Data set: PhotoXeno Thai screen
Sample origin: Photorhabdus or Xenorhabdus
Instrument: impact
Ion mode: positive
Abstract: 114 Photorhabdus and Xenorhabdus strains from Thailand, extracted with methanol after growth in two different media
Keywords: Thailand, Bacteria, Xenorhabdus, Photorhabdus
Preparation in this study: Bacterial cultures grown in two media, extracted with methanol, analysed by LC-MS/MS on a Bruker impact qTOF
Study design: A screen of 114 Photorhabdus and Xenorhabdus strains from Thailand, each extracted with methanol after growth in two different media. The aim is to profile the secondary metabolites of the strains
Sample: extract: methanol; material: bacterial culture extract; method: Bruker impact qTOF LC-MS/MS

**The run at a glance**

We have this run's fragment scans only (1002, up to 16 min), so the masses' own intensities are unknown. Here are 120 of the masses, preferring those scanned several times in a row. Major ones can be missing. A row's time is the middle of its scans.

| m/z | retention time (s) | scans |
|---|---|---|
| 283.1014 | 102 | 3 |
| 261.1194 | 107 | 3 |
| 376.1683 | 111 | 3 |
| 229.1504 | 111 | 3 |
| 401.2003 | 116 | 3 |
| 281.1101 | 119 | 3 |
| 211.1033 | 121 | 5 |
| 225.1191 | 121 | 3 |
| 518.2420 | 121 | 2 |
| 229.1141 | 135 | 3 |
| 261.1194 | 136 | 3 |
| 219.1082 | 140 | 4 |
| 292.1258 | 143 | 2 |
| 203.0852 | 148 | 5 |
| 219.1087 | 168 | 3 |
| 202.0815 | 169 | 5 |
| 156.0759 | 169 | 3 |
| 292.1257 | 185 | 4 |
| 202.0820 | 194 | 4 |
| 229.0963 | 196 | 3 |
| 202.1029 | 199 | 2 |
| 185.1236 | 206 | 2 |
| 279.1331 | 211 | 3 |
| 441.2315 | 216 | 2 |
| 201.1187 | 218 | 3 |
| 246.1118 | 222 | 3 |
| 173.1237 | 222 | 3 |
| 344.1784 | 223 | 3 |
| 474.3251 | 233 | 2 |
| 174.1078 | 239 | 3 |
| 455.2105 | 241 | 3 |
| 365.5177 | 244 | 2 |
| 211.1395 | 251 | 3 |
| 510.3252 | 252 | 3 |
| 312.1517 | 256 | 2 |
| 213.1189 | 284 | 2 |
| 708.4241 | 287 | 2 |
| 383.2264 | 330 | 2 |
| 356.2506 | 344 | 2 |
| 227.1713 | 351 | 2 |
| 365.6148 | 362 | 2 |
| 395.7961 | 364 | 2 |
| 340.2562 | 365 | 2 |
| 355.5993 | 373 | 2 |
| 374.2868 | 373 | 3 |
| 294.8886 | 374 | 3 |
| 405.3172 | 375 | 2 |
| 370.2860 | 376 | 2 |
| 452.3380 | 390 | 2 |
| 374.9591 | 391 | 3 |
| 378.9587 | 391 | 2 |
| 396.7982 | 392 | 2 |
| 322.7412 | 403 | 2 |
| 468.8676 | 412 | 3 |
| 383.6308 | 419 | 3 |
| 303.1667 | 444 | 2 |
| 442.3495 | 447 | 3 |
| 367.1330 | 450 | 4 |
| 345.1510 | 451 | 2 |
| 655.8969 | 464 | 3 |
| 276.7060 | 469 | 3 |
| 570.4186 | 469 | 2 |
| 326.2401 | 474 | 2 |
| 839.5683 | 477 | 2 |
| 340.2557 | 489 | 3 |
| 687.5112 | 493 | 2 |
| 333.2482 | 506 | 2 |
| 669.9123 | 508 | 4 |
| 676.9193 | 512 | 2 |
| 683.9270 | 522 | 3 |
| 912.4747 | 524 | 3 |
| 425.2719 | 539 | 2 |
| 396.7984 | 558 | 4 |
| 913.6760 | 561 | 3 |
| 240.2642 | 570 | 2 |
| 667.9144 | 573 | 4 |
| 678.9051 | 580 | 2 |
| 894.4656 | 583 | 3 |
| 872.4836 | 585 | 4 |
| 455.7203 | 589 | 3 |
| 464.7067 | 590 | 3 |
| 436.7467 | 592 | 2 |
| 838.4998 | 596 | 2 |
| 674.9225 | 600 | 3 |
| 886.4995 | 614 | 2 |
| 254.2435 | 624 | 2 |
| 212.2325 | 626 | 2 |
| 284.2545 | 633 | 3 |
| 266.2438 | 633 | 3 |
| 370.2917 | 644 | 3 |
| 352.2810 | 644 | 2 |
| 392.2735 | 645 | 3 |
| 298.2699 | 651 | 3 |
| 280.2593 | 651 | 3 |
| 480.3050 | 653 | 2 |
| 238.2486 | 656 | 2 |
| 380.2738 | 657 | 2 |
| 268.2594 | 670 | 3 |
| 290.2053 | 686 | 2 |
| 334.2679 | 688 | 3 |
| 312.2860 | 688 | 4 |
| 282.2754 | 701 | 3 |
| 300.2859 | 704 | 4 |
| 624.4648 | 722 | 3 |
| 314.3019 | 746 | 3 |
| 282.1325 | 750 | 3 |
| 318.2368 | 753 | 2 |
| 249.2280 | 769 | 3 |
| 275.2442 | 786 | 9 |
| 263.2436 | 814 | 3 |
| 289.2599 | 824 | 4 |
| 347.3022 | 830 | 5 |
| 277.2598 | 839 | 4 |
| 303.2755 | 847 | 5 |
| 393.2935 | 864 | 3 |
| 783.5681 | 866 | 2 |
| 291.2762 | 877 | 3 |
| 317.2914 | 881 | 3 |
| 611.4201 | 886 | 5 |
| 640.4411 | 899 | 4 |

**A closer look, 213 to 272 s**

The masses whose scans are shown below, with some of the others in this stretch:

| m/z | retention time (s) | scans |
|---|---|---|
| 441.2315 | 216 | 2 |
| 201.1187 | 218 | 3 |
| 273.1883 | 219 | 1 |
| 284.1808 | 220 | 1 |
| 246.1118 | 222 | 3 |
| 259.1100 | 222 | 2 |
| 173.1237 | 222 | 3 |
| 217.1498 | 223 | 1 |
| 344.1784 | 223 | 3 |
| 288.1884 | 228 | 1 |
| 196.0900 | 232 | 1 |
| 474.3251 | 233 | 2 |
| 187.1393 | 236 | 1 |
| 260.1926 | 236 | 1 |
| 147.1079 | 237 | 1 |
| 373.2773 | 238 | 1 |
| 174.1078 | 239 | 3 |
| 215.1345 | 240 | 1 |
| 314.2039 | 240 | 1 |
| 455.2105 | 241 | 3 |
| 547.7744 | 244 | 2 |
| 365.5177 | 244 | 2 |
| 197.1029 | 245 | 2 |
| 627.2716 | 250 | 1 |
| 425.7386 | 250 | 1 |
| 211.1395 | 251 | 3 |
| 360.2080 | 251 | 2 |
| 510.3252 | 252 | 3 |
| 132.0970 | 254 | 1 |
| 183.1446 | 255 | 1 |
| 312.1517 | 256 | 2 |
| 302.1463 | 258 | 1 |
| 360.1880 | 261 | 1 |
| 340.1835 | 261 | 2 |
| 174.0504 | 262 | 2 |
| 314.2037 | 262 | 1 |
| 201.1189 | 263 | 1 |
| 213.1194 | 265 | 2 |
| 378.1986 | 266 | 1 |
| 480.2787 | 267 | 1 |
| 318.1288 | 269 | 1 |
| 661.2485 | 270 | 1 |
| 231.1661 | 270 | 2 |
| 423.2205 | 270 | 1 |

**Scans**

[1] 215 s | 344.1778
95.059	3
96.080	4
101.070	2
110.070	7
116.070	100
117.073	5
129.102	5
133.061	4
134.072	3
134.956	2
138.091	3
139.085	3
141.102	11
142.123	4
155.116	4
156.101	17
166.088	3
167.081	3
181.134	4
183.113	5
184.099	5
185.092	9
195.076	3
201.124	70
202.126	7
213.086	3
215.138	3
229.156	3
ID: Likely formula C15H25N3O6 ([M+H]+, ion C15H26N3O6+). Likely class: Carboxylic acids and derivatives.
Fragment ions: m/z 201.124 C9H17N2O3+; m/z 185.092 C8H13N2O3+; m/z 183.113 C9H15N2O2+; m/z 156.101 C8H14NO2+; m/z 155.116 C8H15N2O+; m/z 141.102 C7H13N2O+; m/z 129.102 C6H13N2O+; m/z 116.070 C5H10NO2+; m/z 110.070 C5H8N3+
Structure candidates for C15H25N3O6 [M+H]+, most likely first: Asp-Ile-Pro, CCC(C)C(NC(=O)C(N)CC(=O)O)C(=O)N1CCCC1C(=O)O: 28%; Asp-Leu-Pro, CC(C)CC(NC(=O)C(N)CC(=O)O)C(=O)N1CCCC1C(=O)O: 5%; other: 67%

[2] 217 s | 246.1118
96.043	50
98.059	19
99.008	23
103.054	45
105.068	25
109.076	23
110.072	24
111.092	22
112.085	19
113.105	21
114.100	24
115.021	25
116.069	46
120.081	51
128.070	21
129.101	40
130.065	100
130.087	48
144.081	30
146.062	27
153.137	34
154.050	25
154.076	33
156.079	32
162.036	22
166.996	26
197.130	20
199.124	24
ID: Tentative composition C14H16NO3+.
Fragment ions: m/z 156.079 C11H10N+ (loss of C3H6O3); m/z 154.050 C7H8NO3+ (loss of C7H8); m/z 144.081 C10H10N+; m/z 130.065 C9H8N+; m/z 128.070 C6H10NO2+; m/z 116.069 C5H10NO2+; m/z 105.068 C8H9+; m/z 103.054 C8H7+; m/z 99.008 C4H3O3+; m/z 98.059 C5H8NO+; m/z 96.043 C5H6NO+

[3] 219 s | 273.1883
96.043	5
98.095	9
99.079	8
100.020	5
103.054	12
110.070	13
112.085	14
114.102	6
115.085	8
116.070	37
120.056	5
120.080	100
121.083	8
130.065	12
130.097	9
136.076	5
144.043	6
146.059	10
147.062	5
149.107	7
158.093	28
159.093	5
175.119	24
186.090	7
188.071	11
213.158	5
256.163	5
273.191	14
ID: Candidate ion formulas, none certain: C12H25N4O3+ 0.44. By mass alone: 116.070 C5H10NO2+, 115.085 C5H11N2O+, 98.095 C6H12N+.

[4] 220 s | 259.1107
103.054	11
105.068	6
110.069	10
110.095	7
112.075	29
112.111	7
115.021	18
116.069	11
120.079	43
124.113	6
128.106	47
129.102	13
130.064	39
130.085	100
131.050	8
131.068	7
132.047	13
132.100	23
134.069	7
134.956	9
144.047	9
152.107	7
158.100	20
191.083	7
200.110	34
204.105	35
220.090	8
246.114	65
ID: By mass alone: 124.113 C8H14N+, 116.069 C5H10NO2+, 112.111 C7H14N+.

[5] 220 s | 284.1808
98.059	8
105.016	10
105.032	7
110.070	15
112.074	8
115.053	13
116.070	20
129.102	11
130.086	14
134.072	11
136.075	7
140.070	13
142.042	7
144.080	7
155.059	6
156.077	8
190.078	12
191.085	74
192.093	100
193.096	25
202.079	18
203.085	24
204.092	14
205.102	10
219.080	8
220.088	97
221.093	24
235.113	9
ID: By mass alone: 116.070 C5H10NO2+, 105.016 C3H5O4+.

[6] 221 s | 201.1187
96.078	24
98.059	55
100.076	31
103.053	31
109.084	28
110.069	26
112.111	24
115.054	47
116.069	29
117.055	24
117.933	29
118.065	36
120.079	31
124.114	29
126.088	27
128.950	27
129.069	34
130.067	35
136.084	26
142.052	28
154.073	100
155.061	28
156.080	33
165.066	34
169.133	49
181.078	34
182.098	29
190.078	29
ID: Neutral losses: C2H5NO2 to 126.088.

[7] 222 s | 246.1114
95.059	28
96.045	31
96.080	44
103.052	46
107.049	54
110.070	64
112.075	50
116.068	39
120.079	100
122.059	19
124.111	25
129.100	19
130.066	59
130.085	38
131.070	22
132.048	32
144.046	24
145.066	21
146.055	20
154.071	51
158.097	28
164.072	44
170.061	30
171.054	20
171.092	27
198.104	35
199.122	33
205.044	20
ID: Tentative composition C14H16NO3+.
Fragment ions: m/z 170.061 C11H8NO+ (loss of C3H8O2); m/z 158.097 C11H12N+ (loss of C3H4O3); m/z 130.085 C6H12NO2+; m/z 130.066 C9H8N+; m/z 122.059 C7H8NO+; m/z 116.068 C5H10NO2+; m/z 112.075 C6H10NO+; m/z 107.049 C7H7O+; m/z 103.052 C8H7+; m/z 96.080 C6H10N+; m/z 96.045 C5H6NO+

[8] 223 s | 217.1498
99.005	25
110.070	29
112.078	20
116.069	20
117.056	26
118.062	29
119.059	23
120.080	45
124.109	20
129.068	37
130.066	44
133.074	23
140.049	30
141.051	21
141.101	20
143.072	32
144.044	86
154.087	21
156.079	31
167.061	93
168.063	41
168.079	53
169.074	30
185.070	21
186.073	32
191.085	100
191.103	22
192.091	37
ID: Not annotated.

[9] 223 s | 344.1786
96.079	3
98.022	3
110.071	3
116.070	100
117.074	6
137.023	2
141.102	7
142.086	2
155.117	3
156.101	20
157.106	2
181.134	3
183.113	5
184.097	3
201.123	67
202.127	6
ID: Likely formula C15H25N3O6 ([M+H]+, ion C15H26N3O6+).
Fragment ions: m/z 201.123 C9H17N2O3+; m/z 183.113 C9H15N2O2+; m/z 156.101 C8H14NO2+; m/z 141.102 C7H13N2O+; m/z 116.070 C5H10NO2+
Structure candidates for C15H25N3O6 [M+H]+, most likely first: Asp-Ile-Pro, CCC(C)C(NC(=O)C(N)CC(=O)O)C(=O)N1CCCC1C(=O)O: 28%; Asp-Leu-Pro, CC(C)CC(NC(=O)C(N)CC(=O)O)C(=O)N1CCCC1C(=O)O: 5%; other: 67%

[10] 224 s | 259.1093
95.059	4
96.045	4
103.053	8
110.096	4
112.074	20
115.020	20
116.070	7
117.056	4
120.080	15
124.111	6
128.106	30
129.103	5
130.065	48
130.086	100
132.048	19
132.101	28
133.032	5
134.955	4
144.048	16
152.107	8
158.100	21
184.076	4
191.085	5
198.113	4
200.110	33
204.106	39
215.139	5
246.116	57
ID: Tentative composition C14H15N2O3+. A better scan would help confirm this.

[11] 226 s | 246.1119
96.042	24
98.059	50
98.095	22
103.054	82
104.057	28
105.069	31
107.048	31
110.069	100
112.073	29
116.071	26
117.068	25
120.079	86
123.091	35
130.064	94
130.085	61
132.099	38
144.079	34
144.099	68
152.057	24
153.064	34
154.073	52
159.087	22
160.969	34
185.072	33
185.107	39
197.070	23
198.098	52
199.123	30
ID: Tentative composition C14H16NO3+. A better scan would help confirm this. Much of the strong signal is not assigned to this ion.

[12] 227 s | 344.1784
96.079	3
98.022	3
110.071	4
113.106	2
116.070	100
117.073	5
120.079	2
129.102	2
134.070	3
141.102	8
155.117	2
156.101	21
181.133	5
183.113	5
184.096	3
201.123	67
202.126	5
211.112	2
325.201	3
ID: Likely formula C15H25N3O6 ([M+H]+, ion C15H26N3O6+).
Fragment ions: m/z 201.123 C9H17N2O3+; m/z 183.113 C9H15N2O2+; m/z 181.133 C10H17N2O+; m/z 156.101 C8H14NO2+; m/z 141.102 C7H13N2O+; m/z 116.070 C5H10NO2+; m/z 110.071 C5H8N3+
Structure candidates for C15H25N3O6 [M+H]+, most likely first: Asp-Ile-Pro, CCC(C)C(NC(=O)C(N)CC(=O)O)C(=O)N1CCCC1C(=O)O: 28%; Asp-Leu-Pro, CC(C)CC(NC(=O)C(N)CC(=O)O)C(=O)N1CCCC1C(=O)O: 5%; other: 67%

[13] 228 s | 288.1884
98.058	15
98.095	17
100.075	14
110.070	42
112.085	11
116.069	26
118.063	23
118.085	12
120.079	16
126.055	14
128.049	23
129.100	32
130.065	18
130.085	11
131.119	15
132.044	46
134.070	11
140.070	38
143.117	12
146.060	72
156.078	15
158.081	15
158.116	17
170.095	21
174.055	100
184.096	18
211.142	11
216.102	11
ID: By mass alone: 118.085 C5H12NO2+, 116.069 C5H10NO2+, 98.095 C6H12N+.

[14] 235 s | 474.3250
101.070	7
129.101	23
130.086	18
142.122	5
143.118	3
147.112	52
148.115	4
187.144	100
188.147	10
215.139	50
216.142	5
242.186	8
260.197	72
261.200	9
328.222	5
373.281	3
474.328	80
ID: Likely formula C22H43N5O6 ([M+H]+, ion C22H44N5O6+). Likely class: Polypeptides.
Fragment ions: m/z 474.328 C22H44N5O6+ (precursor); m/z 242.186 C12H24N3O2+; m/z 215.139 C10H19N2O3+; m/z 187.144 C9H19N2O2+; m/z 147.112 C6H15N2O2+; m/z 142.122 C8H16NO+; m/z 130.086 C6H12NO2+; m/z 129.101 C6H13N2O+; m/z 101.070 C4H9N2O+

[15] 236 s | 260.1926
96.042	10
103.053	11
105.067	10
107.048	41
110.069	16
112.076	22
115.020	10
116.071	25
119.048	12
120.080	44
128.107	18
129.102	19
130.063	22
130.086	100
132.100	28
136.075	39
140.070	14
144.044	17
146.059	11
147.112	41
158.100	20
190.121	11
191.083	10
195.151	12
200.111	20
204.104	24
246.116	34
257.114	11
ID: No confident match or formula.

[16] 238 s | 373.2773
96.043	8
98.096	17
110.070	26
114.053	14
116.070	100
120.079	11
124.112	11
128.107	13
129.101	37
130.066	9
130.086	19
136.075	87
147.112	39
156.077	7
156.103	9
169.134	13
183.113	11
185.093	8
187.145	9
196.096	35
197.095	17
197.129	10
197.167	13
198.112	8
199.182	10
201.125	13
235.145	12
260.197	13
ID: By mass alone: 169.134 C9H17N2O+, 116.070 C5H10NO2+, 98.096 C6H12N+.

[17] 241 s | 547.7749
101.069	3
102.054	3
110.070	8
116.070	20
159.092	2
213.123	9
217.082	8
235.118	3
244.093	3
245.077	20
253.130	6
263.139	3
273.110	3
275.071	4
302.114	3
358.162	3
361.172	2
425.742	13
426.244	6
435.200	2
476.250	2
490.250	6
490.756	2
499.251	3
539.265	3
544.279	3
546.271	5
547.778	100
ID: By mass alone: 116.070 C5H10NO2+, 102.054 C4H8NO2+, 101.069 C4H9N2O+.

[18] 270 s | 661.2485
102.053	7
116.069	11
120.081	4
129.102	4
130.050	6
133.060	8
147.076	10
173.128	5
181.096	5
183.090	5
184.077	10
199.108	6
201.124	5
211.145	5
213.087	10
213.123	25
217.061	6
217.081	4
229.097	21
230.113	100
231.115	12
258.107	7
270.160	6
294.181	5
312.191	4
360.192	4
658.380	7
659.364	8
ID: By mass alone: 116.069 C5H10NO2+, 102.053 C4H8NO2+.

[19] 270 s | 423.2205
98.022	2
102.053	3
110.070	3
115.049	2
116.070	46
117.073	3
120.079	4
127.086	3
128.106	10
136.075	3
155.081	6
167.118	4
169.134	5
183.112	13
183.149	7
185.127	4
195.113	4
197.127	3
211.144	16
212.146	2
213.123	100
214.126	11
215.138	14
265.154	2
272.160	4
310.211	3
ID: Likely formula C20H30N4O6 ([M+H]+, ion C20H31N4O6+).
Fragment ions: m/z 215.138 C10H19N2O3+; m/z 213.123 C10H17N2O3+; m/z 211.144 C11H19N2O2+; m/z 195.113 C10H15N2O2+; m/z 183.149 C10H19N2O+; m/z 183.112 C9H15N2O2+; m/z 169.134 C9H17N2O+; m/z 155.081 C7H11N2O2+; m/z 128.106 C7H14NO+; m/z 116.070 C5H10NO2+

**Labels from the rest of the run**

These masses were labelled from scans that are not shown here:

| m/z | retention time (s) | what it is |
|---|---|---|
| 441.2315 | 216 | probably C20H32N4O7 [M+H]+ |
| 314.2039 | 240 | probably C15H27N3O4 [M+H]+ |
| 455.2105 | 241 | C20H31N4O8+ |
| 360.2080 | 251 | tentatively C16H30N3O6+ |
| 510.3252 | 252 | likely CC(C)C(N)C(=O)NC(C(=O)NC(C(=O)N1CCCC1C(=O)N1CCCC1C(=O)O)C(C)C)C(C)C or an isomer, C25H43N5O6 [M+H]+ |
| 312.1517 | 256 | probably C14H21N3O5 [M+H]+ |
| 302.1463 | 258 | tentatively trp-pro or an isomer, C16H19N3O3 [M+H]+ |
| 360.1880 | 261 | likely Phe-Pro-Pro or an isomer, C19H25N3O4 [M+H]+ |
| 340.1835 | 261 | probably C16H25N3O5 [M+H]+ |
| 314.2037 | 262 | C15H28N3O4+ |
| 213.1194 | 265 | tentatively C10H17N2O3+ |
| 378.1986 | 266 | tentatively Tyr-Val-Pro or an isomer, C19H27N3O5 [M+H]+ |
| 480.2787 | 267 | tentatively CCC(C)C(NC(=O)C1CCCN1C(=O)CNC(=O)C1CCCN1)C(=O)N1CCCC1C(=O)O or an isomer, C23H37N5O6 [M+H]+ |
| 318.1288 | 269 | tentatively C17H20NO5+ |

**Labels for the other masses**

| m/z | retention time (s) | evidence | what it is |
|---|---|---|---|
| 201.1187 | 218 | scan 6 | unknown |
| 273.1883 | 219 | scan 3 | unknown |
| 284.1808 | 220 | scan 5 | unknown |
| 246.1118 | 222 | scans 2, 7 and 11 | tentatively C14H16NO3+ |
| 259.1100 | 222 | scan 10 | tentatively C14H15N2O3+ |
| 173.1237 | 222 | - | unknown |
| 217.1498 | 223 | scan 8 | unknown |
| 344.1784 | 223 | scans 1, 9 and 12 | probably C15H25N3O6 [M+H]+ |
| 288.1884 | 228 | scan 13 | unknown |
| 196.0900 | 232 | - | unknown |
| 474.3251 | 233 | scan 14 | probably C22H43N5O6 [M+H]+ |
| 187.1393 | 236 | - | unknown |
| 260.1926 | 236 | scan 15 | unknown |
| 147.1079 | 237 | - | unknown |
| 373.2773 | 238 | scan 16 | unknown |
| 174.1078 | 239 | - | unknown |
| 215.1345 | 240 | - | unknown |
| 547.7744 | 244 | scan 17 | unknown |
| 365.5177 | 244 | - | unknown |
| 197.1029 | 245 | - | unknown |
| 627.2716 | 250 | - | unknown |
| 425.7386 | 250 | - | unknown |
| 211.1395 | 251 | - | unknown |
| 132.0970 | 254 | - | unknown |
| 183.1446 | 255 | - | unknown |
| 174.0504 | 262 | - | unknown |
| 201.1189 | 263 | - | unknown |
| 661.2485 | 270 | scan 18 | unknown |
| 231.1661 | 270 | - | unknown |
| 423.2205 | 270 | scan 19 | probably C20H30N4O6 [M+H]+ |